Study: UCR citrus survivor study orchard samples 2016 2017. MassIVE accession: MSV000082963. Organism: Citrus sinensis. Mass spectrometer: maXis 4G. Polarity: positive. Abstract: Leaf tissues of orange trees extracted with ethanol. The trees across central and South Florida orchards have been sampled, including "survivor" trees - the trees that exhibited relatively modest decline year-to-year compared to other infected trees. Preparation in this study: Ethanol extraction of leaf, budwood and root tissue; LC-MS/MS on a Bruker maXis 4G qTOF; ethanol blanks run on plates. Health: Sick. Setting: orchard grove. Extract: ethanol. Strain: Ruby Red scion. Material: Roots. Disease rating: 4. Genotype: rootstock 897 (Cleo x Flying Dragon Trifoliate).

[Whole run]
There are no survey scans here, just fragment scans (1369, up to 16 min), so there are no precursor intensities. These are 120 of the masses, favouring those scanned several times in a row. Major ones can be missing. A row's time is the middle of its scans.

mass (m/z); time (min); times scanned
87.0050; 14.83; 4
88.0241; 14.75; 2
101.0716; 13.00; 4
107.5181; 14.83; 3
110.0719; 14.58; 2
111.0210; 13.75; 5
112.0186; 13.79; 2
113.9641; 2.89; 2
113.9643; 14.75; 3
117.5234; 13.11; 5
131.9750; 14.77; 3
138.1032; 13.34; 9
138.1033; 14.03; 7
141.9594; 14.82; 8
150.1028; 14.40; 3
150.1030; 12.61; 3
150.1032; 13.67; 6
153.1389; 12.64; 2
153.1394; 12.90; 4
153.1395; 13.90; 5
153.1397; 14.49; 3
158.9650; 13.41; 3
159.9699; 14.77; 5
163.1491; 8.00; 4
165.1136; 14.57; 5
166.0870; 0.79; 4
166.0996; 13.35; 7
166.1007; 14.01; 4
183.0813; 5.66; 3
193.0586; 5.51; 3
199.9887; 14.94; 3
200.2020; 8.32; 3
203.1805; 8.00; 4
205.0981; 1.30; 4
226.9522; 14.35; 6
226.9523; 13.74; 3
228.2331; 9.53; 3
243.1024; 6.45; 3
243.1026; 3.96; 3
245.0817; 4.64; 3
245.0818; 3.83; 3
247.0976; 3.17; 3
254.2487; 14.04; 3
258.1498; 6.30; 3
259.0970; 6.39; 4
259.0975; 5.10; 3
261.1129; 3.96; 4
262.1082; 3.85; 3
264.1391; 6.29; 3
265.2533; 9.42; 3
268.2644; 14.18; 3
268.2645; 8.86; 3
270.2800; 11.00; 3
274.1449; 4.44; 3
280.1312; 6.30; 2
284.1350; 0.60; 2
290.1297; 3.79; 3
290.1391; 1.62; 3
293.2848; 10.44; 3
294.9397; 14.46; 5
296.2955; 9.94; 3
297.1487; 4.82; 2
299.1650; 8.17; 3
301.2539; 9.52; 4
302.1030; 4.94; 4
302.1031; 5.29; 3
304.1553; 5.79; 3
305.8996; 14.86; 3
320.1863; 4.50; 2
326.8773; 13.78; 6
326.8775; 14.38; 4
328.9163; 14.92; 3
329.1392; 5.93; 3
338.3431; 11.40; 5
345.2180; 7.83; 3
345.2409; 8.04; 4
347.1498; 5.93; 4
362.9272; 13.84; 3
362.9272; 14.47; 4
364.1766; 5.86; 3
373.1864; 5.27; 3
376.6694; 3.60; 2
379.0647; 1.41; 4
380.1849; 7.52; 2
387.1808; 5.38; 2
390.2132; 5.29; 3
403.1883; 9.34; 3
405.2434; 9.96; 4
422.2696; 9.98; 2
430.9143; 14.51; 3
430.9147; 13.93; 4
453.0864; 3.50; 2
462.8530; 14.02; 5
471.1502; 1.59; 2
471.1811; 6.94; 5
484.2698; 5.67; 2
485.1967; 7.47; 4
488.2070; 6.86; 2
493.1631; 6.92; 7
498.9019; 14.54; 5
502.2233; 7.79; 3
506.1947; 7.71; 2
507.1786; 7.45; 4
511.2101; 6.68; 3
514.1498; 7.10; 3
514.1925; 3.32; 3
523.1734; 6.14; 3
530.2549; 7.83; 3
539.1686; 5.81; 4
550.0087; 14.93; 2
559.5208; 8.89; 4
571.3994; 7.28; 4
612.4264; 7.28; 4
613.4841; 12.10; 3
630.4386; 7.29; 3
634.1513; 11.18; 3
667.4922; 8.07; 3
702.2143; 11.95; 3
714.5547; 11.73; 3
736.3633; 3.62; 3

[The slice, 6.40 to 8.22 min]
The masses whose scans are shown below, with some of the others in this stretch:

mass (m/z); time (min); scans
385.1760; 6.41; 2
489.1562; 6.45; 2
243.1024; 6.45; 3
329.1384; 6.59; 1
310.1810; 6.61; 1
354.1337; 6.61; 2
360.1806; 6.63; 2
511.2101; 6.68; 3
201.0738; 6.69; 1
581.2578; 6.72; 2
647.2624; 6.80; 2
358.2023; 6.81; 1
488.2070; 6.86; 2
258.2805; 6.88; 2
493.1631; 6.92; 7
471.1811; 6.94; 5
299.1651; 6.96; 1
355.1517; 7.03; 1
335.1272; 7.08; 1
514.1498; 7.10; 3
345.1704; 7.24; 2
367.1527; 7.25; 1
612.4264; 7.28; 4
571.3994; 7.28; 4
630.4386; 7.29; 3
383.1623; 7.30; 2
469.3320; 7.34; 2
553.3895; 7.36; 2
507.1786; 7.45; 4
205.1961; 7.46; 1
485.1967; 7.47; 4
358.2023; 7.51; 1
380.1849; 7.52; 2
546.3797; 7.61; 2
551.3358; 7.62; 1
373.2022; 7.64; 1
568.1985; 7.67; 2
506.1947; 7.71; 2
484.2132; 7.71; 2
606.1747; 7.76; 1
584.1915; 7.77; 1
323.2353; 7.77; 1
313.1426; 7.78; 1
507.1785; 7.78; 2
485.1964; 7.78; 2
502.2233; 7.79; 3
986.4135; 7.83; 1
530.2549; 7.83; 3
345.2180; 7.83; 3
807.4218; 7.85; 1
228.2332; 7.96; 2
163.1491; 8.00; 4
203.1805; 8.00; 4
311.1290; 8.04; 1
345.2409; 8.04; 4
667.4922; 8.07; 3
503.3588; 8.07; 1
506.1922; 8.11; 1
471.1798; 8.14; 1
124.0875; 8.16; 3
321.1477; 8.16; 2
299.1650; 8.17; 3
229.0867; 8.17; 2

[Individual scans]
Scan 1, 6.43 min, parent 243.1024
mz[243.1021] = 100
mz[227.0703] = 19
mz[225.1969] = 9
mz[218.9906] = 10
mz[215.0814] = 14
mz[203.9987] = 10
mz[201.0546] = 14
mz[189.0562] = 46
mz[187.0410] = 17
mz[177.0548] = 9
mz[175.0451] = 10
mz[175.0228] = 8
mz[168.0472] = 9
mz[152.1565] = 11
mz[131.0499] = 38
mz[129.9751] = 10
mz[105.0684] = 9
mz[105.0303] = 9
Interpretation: Composition C15H15O3+; not identified further.
Annotated peaks: 131.0499: C9H7O+ | 177.0548: C10H9O3+ (loss of C5H6) | 187.0410: C11H7O3+ (loss of C4H8) | 189.0562: C11H9O3+ (loss of C4H6) | 201.0546: C12H9O3+ (loss of C3H6) | 227.0703: C14H11O3+ (loss of CH4) | 243.1021: C15H15O3+ precursor
Possible structures for C15H16O4 [M+H-H2O]+ (probability): Auraptenol, C=C(C)C(O)Cc1c(OC)ccc2ccc(=O)oc12: 0.12 | none of these: 0.88

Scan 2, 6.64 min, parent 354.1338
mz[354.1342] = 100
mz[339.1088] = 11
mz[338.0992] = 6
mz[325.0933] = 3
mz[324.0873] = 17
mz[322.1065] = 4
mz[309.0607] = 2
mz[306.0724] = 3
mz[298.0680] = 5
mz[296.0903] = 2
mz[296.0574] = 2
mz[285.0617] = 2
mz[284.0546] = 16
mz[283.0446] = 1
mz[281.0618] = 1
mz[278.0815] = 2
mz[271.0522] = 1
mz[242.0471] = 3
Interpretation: Composition C20H20NO5+; not identified further.
Annotated peaks: 242.0471: C13H8NO4+ | 278.0815: C17H12NO3+ (loss of C3H8O2) | 284.0546: C15H10NO5+ (loss of C5H10) | 296.0574: C16H10NO5+ (loss of C4H10) | 296.0903: C17H14NO4+ (loss of C3H6O) | 322.1065: C19H16NO4+ (loss of CH4O) | 324.0873: C18H14NO5+ (loss of C2H6) | 354.1342: C20H20NO5+ precursor

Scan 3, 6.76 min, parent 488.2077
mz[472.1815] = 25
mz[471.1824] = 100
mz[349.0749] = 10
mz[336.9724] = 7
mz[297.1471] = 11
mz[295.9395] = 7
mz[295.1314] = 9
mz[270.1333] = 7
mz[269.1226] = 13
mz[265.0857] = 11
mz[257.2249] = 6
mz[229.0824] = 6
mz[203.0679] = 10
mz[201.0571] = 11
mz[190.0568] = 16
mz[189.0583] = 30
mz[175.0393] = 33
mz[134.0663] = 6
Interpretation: Composition C29H30NO6+; not identified further.
Annotated peaks: 175.0393: C10H7O3+ | 201.0571: C12H9O3+ | 265.0857: C17H13O3+ | 270.1333: C13H20NO5+ | 295.1314: C19H19O3+ | 297.1471: C19H21O3+ | 349.0749: C20H13O6+ | 471.1824: C29H27O6+ (loss of NH3) | 472.1815: C28H26NO6+ (loss of CH4)

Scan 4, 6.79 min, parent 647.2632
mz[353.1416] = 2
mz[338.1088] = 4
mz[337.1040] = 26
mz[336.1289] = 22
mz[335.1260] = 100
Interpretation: Composition C38H40NaO8+; not identified further. Class: Coumarins and derivatives.
Annotated peaks: 335.1260: C19H20NaO4+

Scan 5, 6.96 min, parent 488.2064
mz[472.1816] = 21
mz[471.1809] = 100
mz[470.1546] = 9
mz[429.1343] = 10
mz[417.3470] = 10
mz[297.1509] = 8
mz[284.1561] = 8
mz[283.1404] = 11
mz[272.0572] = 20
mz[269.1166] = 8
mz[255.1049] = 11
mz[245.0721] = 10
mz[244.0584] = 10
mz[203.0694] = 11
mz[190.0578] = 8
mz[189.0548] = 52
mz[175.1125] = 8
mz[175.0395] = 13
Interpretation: Best ion formula, uncertain: C29H30NO6+.
Annotated peaks: 175.0395: C10H7O3+ | 175.1125: C12H15O+ | 189.0548: C11H9O3+ | 203.0694: C12H11O3+ | 269.1166: C17H17O3+ | 272.0572: C14H10NO5+ | 297.1509: C19H21O3+ | 429.1343: C26H21O6+ (loss of C3H9N) | 471.1809: C29H27O6+ (loss of NH3)

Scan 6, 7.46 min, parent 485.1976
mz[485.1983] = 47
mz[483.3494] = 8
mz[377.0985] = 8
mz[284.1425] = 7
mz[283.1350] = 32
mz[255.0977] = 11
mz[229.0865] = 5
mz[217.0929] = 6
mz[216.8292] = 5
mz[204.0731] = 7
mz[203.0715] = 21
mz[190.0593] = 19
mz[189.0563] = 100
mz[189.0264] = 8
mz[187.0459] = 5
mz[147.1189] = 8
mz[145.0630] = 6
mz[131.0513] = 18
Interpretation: Level 4: C21H23F2N10O2+.
Annotated peaks: 131.0513: C6H8FO2+ | 147.1189: C8H16FO+ | 189.0563: C9H6FN4+ | 229.0865: C7H10FN6O2+ | 377.0985: C19H11F2N6O+ | 485.1983: C21H23F2N10O2+ precursor

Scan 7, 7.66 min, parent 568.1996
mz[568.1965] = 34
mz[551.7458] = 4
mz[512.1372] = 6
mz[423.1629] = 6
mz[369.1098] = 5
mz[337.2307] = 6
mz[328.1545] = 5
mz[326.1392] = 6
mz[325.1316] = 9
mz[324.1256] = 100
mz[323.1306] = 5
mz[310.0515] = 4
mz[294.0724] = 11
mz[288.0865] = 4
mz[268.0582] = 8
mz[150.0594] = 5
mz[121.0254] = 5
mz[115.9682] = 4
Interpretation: [M+H]+ of C33H29NO8; best candidate, uncertain: Cn1c2c(OC3c4c(ccc5ccc(=O)oc45)OC(C)(C)C3O)cccc2c(=O)c2c(O)cc3c(c21)C=CC(C)(C)O3. Class: Quinolines and derivatives. A better scan would help confirm this.
Annotated peaks: 288.0865: C15H14NO5+ | 323.1306: C20H19O4+ | 324.1256: C19H18NO4+ | 326.1392: C19H20NO4+ | 328.1545: C19H22NO4+ | 423.1629: C28H23O4+ | 512.1372: C29H22NO8+ (loss of C4H8) | 568.1965: C33H30NO8+ precursor
Possible structures for C33H29NO8 [M+H]+ (probability): Cn1c2c(OC3c4c(ccc5ccc(=O)oc45)OC(C)(C)C3O)cccc2c(=O)c2c(O)cc3c(c21)C=CC(C)(C)O3: 0.54 | none of these: 0.46

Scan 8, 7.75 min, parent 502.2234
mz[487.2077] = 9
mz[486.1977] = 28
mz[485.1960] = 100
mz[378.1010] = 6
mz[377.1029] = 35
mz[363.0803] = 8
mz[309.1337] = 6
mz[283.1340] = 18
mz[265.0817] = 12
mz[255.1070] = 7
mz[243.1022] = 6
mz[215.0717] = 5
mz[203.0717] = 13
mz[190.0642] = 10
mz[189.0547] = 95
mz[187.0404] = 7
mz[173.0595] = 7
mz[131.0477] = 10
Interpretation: C30H32NO6+; most likely C30H28O6 as [M+NH4]+. No structure assigned. Class: Coumarins and derivatives.
Annotated peaks: 173.0595: C11H9O2+ | 187.0404: C11H7O3+ | 189.0547: C11H9O3+ | 190.0642: C14H8N+ | 203.0717: C12H11O3+ | 215.0717: C13H11O3+ | 243.1022: C15H15O3+ | 283.1340: C18H19O3+ | 309.1337: C16H21O6+ | 377.1029: C22H17O6+ | 378.1010: C21H16NO6+ | 485.1960: C30H29O6+ (loss of NH3)

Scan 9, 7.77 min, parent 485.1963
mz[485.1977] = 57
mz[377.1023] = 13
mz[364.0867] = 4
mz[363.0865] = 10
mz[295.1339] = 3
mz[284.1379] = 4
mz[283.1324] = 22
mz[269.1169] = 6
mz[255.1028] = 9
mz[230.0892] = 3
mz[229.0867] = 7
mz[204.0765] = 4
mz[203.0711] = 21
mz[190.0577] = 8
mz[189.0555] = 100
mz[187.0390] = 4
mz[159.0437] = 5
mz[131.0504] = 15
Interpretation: Elutes with scan 8, and together they fit one molecule, C30H28O6, as [M+NH4]+ there and [M+H]+ here. That would make the ion C30H29O6+.
Annotated peaks: 131.0504: C9H7O+ | 159.0437: C10H7O2+ | 187.0390: C11H7O3+ | 189.0555: C11H9O3+ | 203.0711: C12H11O3+ | 229.0867: C14H13O3+ | 255.1028: C16H15O3+ | 269.1169: C17H17O3+ | 283.1324: C18H19O3+ | 363.0865: C21H15O6+ | 377.1023: C22H17O6+ | 485.1977: C30H29O6+ precursor

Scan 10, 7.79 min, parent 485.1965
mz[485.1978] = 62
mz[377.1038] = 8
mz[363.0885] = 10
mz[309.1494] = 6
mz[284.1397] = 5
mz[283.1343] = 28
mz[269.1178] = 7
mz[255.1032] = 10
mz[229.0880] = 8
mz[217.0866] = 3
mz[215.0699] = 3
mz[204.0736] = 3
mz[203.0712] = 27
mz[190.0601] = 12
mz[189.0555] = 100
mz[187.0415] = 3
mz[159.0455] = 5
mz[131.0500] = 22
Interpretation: Comes out with scan 8, and together they fit one molecule, C30H28O6, as [M+NH4]+ there and [M+H]+ here. That would make the ion C30H29O6+.
Annotated peaks: 131.0500: C9H7O+ | 159.0455: C10H7O2+ | 189.0555: C11H9O3+ | 203.0712: C12H11O3+ | 229.0880: C14H13O3+ | 255.1032: C16H15O3+ | 269.1178: C17H17O3+ | 283.1343: C18H19O3+ | 309.1494: C20H21O3+ | 363.0885: C21H15O6+ | 377.1038: C22H17O6+ | 485.1978: C30H29O6+ precursor

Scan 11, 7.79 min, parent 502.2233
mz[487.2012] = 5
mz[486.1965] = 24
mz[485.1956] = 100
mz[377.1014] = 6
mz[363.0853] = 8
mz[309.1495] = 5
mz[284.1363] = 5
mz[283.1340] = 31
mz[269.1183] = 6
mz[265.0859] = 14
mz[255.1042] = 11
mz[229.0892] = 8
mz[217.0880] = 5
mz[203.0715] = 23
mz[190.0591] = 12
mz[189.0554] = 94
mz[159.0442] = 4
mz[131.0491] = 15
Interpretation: C30H32NO6+; most likely C30H28O6 as [M+NH4]+. No structure assigned.
Annotated peaks: 131.0491: C9H7O+ | 159.0442: C10H7O2+ | 189.0554: C11H9O3+ | 203.0715: C12H11O3+ | 217.0880: C13H13O3+ | 255.1042: C16H15O3+ | 265.0859: C17H13O3+ | 269.1183: C17H17O3+ | 283.1340: C18H19O3+ | 309.1495: C20H21O3+ | 363.0853: C21H15O6+ | 377.1014: C22H17O6+ | 485.1956: C30H29O6+ (loss of NH3)

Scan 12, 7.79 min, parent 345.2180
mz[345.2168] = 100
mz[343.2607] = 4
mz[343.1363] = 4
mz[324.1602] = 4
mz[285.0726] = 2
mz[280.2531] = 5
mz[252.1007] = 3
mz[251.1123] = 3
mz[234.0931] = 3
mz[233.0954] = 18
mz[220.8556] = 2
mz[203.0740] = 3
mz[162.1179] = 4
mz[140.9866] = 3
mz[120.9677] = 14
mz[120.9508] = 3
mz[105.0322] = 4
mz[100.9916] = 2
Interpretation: Best ion formula, uncertain: C16H35NaO4P+.

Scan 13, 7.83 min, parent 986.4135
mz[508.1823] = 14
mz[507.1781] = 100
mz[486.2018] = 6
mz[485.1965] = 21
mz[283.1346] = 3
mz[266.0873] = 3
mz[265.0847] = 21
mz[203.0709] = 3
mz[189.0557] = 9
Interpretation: Appears at about the same time as scan 8, and the two masses fit one molecule, C30H28O6, as [M+NH4]+ there and [2M+NH4]+ here. So this ion is probably C60H60NO12+.
Annotated peaks: 189.0557: C11H9O3+ | 265.0847: C17H13O3+ | 485.1965: C30H29O6+

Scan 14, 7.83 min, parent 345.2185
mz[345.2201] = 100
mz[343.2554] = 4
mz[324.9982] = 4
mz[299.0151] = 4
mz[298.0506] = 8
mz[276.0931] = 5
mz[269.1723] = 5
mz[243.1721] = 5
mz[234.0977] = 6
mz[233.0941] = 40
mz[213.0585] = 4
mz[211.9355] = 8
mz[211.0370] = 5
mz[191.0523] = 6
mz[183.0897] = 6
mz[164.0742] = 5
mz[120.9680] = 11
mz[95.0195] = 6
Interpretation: Best ion formula, uncertain: C16H35NaO4P+. A better scan would help confirm this.

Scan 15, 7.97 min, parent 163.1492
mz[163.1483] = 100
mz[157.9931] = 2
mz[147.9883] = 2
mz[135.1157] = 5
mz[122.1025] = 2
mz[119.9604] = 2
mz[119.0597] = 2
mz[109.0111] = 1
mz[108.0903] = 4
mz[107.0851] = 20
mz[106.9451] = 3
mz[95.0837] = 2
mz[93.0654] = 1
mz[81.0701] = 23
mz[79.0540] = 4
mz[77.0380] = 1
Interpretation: Composition C12H19+; not identified further. A better scan would help confirm this.
Annotated peaks: 77.0380: C6H5+ (loss of C6H14) | 79.0540: C6H7+ (loss of C6H12) | 81.0701: C6H9+ (loss of C6H10) | 107.0851: C8H11+ (loss of C4H8) | 163.1483: C12H19+ precursor

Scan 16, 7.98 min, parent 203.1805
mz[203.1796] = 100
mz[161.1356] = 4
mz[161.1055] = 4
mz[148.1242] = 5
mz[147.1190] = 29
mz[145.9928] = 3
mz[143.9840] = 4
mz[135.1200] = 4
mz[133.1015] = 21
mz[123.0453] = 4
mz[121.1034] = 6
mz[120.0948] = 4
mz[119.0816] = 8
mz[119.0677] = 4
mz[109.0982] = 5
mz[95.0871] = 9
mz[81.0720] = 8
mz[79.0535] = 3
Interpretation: Composition C15H23+; not identified further. A better scan would help confirm this.

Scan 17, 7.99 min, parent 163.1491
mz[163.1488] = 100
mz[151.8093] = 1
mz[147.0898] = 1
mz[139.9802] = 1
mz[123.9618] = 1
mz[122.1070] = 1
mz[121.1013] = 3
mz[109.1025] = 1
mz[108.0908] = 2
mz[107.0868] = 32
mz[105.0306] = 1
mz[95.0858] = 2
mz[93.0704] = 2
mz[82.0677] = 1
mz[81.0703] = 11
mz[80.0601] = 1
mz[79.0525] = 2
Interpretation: Composition C12H19+; not identified further.
Annotated peaks: 81.0703: C6H9+ (loss of C6H10) | 93.0704: C7H9+ (loss of C5H10) | 95.0858: C7H11+ (loss of C5H8) | 107.0868: C8H11+ (loss of C4H8) | 121.1013: C9H13+ (loss of C3H6) | 163.1488: C12H19+ precursor

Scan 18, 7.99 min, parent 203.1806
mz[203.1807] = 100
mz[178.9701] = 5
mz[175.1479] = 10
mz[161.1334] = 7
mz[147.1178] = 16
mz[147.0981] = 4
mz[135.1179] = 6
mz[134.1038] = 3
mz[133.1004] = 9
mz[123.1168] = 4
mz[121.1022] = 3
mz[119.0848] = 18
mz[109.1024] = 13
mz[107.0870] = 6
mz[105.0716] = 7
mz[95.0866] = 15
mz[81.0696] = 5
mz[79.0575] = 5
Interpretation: Composition C15H23+; not identified further.
Annotated peaks: 81.0696: C6H9+ | 95.0866: C7H11+ | 105.0716: C8H9+ (loss of C7H14) | 107.0870: C8H11+ (loss of C7H12) | 109.1024: C8H13+ (loss of C7H10) | 119.0848: C9H11+ (loss of C6H12) | 121.1022: C9H13+ (loss of C6H10) | 123.1168: C9H15+ (loss of C6H8) | 133.1004: C10H13+ (loss of C5H10) | 135.1179: C10H15+ (loss of C5H8) | 147.1178: C11H15+ (loss of C4H8) | 161.1334: C12H17+ (loss of C3H6) | 175.1479: C13H19+ (loss of C2H4) | 203.1807: C15H23+ precursor

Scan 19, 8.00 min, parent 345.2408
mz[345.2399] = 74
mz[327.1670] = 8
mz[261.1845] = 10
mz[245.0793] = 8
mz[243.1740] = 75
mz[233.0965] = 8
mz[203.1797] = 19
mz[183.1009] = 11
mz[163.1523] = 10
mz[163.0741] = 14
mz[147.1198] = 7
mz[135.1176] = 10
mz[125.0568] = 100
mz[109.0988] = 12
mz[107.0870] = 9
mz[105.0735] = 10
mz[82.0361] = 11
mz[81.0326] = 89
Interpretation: C20H34NaO3+; most likely C20H34O3 as [M+Na]+. No structure assigned.
Annotated peaks: 107.0870: C8H11+ | 125.0568: C5H10NaO2+ | 135.1176: C10H15+ | 163.0741: C8H12NaO2+ | 203.1797: C15H23+ | 345.2399: C20H34NaO3+ precursor
Possible structures for C20H34O3 [M+Na]+ (probability): CC(C)CC(=O)OC1CC2(C)OC(C)(C)C1CC1C(C)CCC12: 0.11 | CC1=CCC2(C)CCC(O)(C(C)C)C2C(OC(=O)CC(C)C)C1: 0.05 | CCC(C)C(=O)OC(C)(C)C12CC3CC(C1)C(C(C)(C)O)(C3)C2: 0.04 | none of these: 0.80

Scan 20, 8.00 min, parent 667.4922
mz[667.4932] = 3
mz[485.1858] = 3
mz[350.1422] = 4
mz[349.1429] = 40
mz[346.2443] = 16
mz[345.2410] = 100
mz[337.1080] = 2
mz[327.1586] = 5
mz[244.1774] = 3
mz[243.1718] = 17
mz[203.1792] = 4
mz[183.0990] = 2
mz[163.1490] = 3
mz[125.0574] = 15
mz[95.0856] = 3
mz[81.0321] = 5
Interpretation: Appears at about the same time as scan 19, and together they fit one molecule, C20H34O3, as [M+Na]+ there and [2M+Na]+ here. So this ion is probably C40H68NaO6+.
Annotated peaks: 81.0321: C3H6NaO+ | 125.0574: C5H10NaO2+ | 243.1718: C15H24NaO+ | 667.4932: C40H68NaO6+ precursor

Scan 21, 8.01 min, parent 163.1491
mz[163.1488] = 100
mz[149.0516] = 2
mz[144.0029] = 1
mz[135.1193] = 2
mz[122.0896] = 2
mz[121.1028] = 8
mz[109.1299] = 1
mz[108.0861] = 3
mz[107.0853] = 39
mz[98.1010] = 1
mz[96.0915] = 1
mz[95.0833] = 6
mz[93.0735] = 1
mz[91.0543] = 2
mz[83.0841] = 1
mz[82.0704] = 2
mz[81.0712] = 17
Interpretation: Composition C12H19+; not identified further. A better scan would help confirm this.
Annotated peaks: 81.0712: C6H9+ (loss of C6H10) | 91.0543: C7H7+ (loss of C5H12) | 107.0853: C8H11+ (loss of C4H8) | 121.1028: C9H13+ (loss of C3H6) | 163.1488: C12H19+ precursor

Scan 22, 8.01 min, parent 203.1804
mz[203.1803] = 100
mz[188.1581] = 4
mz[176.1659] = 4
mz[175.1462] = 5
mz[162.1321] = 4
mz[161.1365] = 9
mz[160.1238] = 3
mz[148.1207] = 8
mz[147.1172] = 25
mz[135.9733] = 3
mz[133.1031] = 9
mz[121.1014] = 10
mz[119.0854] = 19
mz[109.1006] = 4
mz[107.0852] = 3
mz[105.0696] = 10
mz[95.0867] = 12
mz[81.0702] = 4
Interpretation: Composition C15H23+; not identified further.
Annotated peaks: 81.0702: C6H9+ | 95.0867: C7H11+ | 105.0696: C8H9+ (loss of C7H14) | 107.0852: C8H11+ (loss of C7H12) | 109.1006: C8H13+ (loss of C7H10) | 119.0854: C9H11+ (loss of C6H12) | 121.1014: C9H13+ (loss of C6H10) | 133.1031: C10H13+ (loss of C5H10) | 147.1172: C11H15+ (loss of C4H8) | 203.1803: C15H23+ precursor

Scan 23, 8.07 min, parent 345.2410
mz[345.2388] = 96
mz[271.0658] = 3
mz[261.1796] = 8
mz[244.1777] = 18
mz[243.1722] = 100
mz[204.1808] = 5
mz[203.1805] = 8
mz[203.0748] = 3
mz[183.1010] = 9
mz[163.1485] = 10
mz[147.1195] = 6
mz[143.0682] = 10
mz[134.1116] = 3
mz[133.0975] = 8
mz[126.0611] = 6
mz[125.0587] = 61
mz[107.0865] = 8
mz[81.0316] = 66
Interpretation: C20H34NaO3+; most likely C20H34O3 as [M+Na]+. No structure assigned.
Annotated peaks: 81.0316: C3H6NaO+ | 107.0865: C8H11+ | 125.0587: C5H10NaO2+ | 143.0682: C5H12NaO3+ | 163.1485: C12H19+ | 203.1805: C15H23+ | 243.1722: C15H24NaO+ | 345.2388: C20H34NaO3+ precursor
Possible structures for C20H34O3 [M+Na]+ (probability): CC(C)CC(=O)OC1CC2(C)OC(C)(C)C1CC1C(C)CCC12: 0.11 | CC1=CCC2(C)CCC(O)(C(C)C)C2C(OC(=O)CC(C)C)C1: 0.05 | CCC(C)C(=O)OC(C)(C)C12CC3CC(C1)C(C(C)(C)O)(C3)C2: 0.04 | none of these: 0.80

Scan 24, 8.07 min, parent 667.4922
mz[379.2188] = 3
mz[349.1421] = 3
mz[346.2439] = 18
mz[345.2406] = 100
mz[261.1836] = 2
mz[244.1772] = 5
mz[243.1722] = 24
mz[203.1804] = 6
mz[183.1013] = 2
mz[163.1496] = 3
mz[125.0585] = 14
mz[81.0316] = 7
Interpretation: Appears at about the same time as scan 19, and the two masses fit one molecule, C20H34O3, as [M+Na]+ there and [2M+Na]+ here. That would make the ion C40H68NaO6+.
Annotated peaks: 81.0316: C3H6NaO+ | 125.0585: C5H10NaO2+ | 203.1804: C15H23+ | 243.1722: C15H24NaO+ | 345.2406: C20H34NaO3+

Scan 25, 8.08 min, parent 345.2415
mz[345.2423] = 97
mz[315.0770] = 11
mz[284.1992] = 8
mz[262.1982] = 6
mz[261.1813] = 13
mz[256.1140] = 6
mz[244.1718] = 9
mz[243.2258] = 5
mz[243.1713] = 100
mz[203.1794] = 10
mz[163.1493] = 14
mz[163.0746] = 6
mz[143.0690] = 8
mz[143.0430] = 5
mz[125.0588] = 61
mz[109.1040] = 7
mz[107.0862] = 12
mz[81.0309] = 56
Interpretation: C20H34NaO3+; most likely C20H34O3 as [M+Na]+. No structure assigned.
Annotated peaks: 81.0309: C3H6NaO+ | 107.0862: C8H11+ | 143.0690: C5H12NaO3+ | 163.1493: C12H19+ | 243.1713: C15H24NaO+ | 261.1813: C15H26NaO2+ (loss of C5H8O) | 345.2423: C20H34NaO3+ precursor
Possible structures for C20H34O3 [M+Na]+ (probability): CC(C)CC(=O)OC1CC2(C)OC(C)(C)C1CC1C(C)CCC12: 0.11 | CC1=CCC2(C)CCC(O)(C(C)C)C2C(OC(=O)CC(C)C)C1: 0.05 | CCC(C)C(=O)OC(C)(C)C12CC3CC(C1)C(C(C)(C)O)(C3)C2: 0.04 | none of these: 0.80

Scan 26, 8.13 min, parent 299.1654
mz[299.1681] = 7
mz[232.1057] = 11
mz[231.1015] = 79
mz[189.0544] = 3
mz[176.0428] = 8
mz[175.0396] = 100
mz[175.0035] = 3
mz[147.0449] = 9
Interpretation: C19H23O3+; most likely C19H22O3 as [M+H]+. No structure assigned.
Annotated peaks: 147.0449: C9H7O2+ | 175.0396: C10H7O3+ | 231.1015: C14H15O3+ (loss of C5H8) | 299.1681: C19H23O3+ precursor
Possible structures for C19H22O3 [M+H]+ (probability): 8-(3',3'-dimethylallyl)-7-(3',3'-dimethylallyloxy)coumarin, CC(C)=CCOc1ccc2ccc(=O)oc2c1CC=C(C)C: 0.31 | 7-(3-methylbut-2-enoxy)-6-(3-methylbut-2-enyl)chromen-2-one, CC(C)=CCOc1cc2oc(=O)ccc2cc1CC=C(C)C: 0.04 | none of these: 0.65

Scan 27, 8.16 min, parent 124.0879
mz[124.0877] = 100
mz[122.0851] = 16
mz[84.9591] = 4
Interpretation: Best ion formula, uncertain: C6H10N3+. A better scan would help confirm this.

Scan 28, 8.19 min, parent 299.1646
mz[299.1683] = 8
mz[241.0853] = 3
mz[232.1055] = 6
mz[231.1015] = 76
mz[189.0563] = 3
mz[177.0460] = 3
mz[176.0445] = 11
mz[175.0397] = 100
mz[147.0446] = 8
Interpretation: C19H23O3+; most likely C19H22O3 as [M+H]+. No structure assigned. Class: Coumarins and derivatives.
Annotated peaks: 147.0446: C9H7O2+ | 175.0397: C10H7O3+ | 231.1015: C14H15O3+ (loss of C5H8) | 299.1683: C19H23O3+ precursor
Possible structures for C19H22O3 [M+H]+ (probability): 8-(3',3'-dimethylallyl)-7-(3',3'-dimethylallyloxy)coumarin, CC(C)=CCOc1ccc2ccc(=O)oc2c1CC=C(C)C: 0.31 | 7-(3-methylbut-2-enoxy)-6-(3-methylbut-2-enyl)chromen-2-one, CC(C)=CCOc1cc2oc(=O)ccc2cc1CC=C(C)C: 0.04 | none of these: 0.65

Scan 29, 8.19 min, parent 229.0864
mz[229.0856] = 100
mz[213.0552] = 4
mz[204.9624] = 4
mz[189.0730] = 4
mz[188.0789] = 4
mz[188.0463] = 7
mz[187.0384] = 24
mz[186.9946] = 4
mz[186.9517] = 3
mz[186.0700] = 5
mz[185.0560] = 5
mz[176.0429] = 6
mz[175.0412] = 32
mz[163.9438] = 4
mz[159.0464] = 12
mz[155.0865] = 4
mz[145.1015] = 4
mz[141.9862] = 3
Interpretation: C14H13O3+; most likely C14H12O3 as [M+H]+. No structure assigned.
Annotated peaks: 145.1015: C11H13+ (loss of C3O3) | 155.0865: C12H11+ (loss of C2H2O3) | 175.0412: C10H7O3+ (loss of C4H6) | 187.0384: C11H7O3+ (loss of C3H6) | 213.0552: C13H9O3+ (loss of CH4) | 229.0856: C14H13O3+ precursor
Possible structures (probability): Marmesin, CC(C)(O)C1Cc2cc3ccc(=O)oc3cc2O1 as [M+H-H2O]+: 0.10 | 2-prop-1-en-2-yl-2,3-dihydrofuro[2,3-g]chromen-6-one, C=C(C)C1Cc2cc3oc(=O)ccc3cc2O1 as [M+H]+: 0.10 | angenomalin, C=C(C)C1Cc2c(ccc3ccc(=O)oc23)O1 as [M+H]+: 0.05 | none of these: 0.75

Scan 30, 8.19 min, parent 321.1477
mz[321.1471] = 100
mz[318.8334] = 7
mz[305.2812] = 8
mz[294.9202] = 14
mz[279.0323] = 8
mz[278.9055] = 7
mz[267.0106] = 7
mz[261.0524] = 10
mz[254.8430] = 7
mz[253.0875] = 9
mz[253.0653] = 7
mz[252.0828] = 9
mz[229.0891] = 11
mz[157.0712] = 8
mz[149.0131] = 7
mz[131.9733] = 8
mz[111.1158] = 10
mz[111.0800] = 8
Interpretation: Comes out with scan 26, and together they fit one molecule, C19H22O3, as [M+H]+ there and [M+Na]+ here. So this ion is probably C19H22NaO3+.

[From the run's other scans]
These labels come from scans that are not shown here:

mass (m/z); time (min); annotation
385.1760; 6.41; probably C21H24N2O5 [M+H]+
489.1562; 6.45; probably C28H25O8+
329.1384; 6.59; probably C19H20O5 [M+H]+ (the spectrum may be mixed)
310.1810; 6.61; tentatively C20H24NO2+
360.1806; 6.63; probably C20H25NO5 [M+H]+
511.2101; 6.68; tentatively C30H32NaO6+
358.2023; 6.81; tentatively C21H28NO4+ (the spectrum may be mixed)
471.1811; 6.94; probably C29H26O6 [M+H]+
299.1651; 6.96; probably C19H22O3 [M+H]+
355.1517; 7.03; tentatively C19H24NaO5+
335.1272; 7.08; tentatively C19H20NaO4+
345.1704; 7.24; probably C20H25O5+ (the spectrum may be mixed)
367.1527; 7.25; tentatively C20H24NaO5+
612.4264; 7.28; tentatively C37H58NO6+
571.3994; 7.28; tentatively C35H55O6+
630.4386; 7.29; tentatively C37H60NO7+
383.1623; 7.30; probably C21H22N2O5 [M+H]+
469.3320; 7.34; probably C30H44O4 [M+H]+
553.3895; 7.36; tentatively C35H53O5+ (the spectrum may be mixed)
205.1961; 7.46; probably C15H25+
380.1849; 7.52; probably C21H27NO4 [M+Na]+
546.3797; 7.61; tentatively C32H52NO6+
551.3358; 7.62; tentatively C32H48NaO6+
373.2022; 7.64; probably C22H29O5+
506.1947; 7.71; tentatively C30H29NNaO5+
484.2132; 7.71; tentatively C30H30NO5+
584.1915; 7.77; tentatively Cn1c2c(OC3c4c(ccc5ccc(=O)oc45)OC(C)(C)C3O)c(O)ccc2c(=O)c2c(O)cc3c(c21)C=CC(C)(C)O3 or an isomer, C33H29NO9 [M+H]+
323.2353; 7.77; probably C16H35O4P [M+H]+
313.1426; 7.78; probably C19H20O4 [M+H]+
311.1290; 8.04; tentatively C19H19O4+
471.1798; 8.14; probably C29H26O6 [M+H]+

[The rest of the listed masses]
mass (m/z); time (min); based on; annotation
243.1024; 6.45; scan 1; C15H15O3+
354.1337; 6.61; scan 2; C20H20NO5+
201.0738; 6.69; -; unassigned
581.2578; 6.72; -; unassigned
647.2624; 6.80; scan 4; C38H40NaO8+
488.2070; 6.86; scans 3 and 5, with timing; probably [M+NH4]+ of the molecule that gives 471.1811 (C29H26O6)
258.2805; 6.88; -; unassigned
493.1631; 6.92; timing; probably [M+Na]+ of the molecule that gives 471.1811 (C29H26O6)
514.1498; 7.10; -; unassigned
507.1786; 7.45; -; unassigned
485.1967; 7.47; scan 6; C21H23F2N10O2+
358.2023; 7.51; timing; probably [M+H]+ of the molecule that gives 380.1849 (C21H27NO4)
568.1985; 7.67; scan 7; tentatively Cn1c2c(OC3c4c(ccc5ccc(=O)oc45)OC(C)(C)C3O)cccc2c(=O)c2c(O)cc3c(c21)C=CC(C)(C)O3, C33H29NO8 [M+H]+
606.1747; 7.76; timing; probably [M+Na]+ of the molecule that gives 584.1915 (C33H29NO9)
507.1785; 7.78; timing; probably [M+Na]+ of the molecule that gives 485.1964 (C30H28O6)
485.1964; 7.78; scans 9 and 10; probably C30H28O6 [M+H]+
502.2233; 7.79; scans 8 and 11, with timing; probably [M+NH4]+ of the molecule that gives 485.1964 (C30H28O6)
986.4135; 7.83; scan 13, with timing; probably [2M+NH4]+ of the molecule that gives 485.1964 (C30H28O6)
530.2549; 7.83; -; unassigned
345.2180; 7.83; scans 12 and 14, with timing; probably [M+Na]+ of the molecule that gives 323.2353 (C16H35O4P)
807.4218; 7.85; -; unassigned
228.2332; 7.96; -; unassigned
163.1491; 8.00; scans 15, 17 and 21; probably C12H19+
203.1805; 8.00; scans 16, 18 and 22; probably C15H23+
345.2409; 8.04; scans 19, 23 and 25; probably C20H34O3 [M+Na]+
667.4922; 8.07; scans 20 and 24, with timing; probably [2M+Na]+ of the molecule that gives 345.2409 (C20H34O3)
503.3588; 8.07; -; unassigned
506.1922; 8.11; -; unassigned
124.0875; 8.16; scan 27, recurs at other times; tentatively C6H10N3+ (perhaps background, or a peak's tail)
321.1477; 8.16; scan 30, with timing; probably [M+Na]+ of the molecule that gives 299.1650 (C19H22O3)
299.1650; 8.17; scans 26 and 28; probably C19H22O3 [M+H]+
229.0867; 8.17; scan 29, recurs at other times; probably C14H12O3 [M+H]+ (perhaps background, or a peak's tail)

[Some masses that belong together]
- At 6.94 min, 3 masses probably come from one molecule, C29H26O6: 471.1811 [M+H]+, 493.1631 [M+Na]+ and 488.2070 [M+NH4]+.
- At 7.52 min, 2 masses probably come from one molecule, C21H27NO4: 380.1849 [M+Na]+ and 358.2023 [M+H]+.
- At 7.77 min, 2 masses probably come from one molecule, tentatively Cn1c2c(OC3c4c(ccc5ccc(=O)oc45)OC(C)(C)C3O)c(O)ccc2c(=O)c2c(O)cc3c(c21)C=CC(C)(C)O3 or an isomer (C33H29NO9): 584.1915 [M+H]+ and 606.1747 [M+Na]+.
- At 7.77 min, 2 masses probably come from one molecule, C16H35O4P: 323.2353 [M+H]+ and 345.2180 [M+Na]+.
- At 7.78 min, 4 masses probably come from one molecule, C30H28O6: 485.1964 [M+H]+, 507.1785 [M+Na]+, 502.2233 [M+NH4]+ and 986.4135 [2M+NH4]+.
- At 8.04 min, 2 masses probably come from one molecule, C20H34O3: 345.2409 [M+Na]+ and 667.4922 [2M+Na]+.
- At 8.17 min, 2 masses probably come from one molecule, C19H22O3: 299.1650 [M+H]+ and 321.1477 [M+Na]+.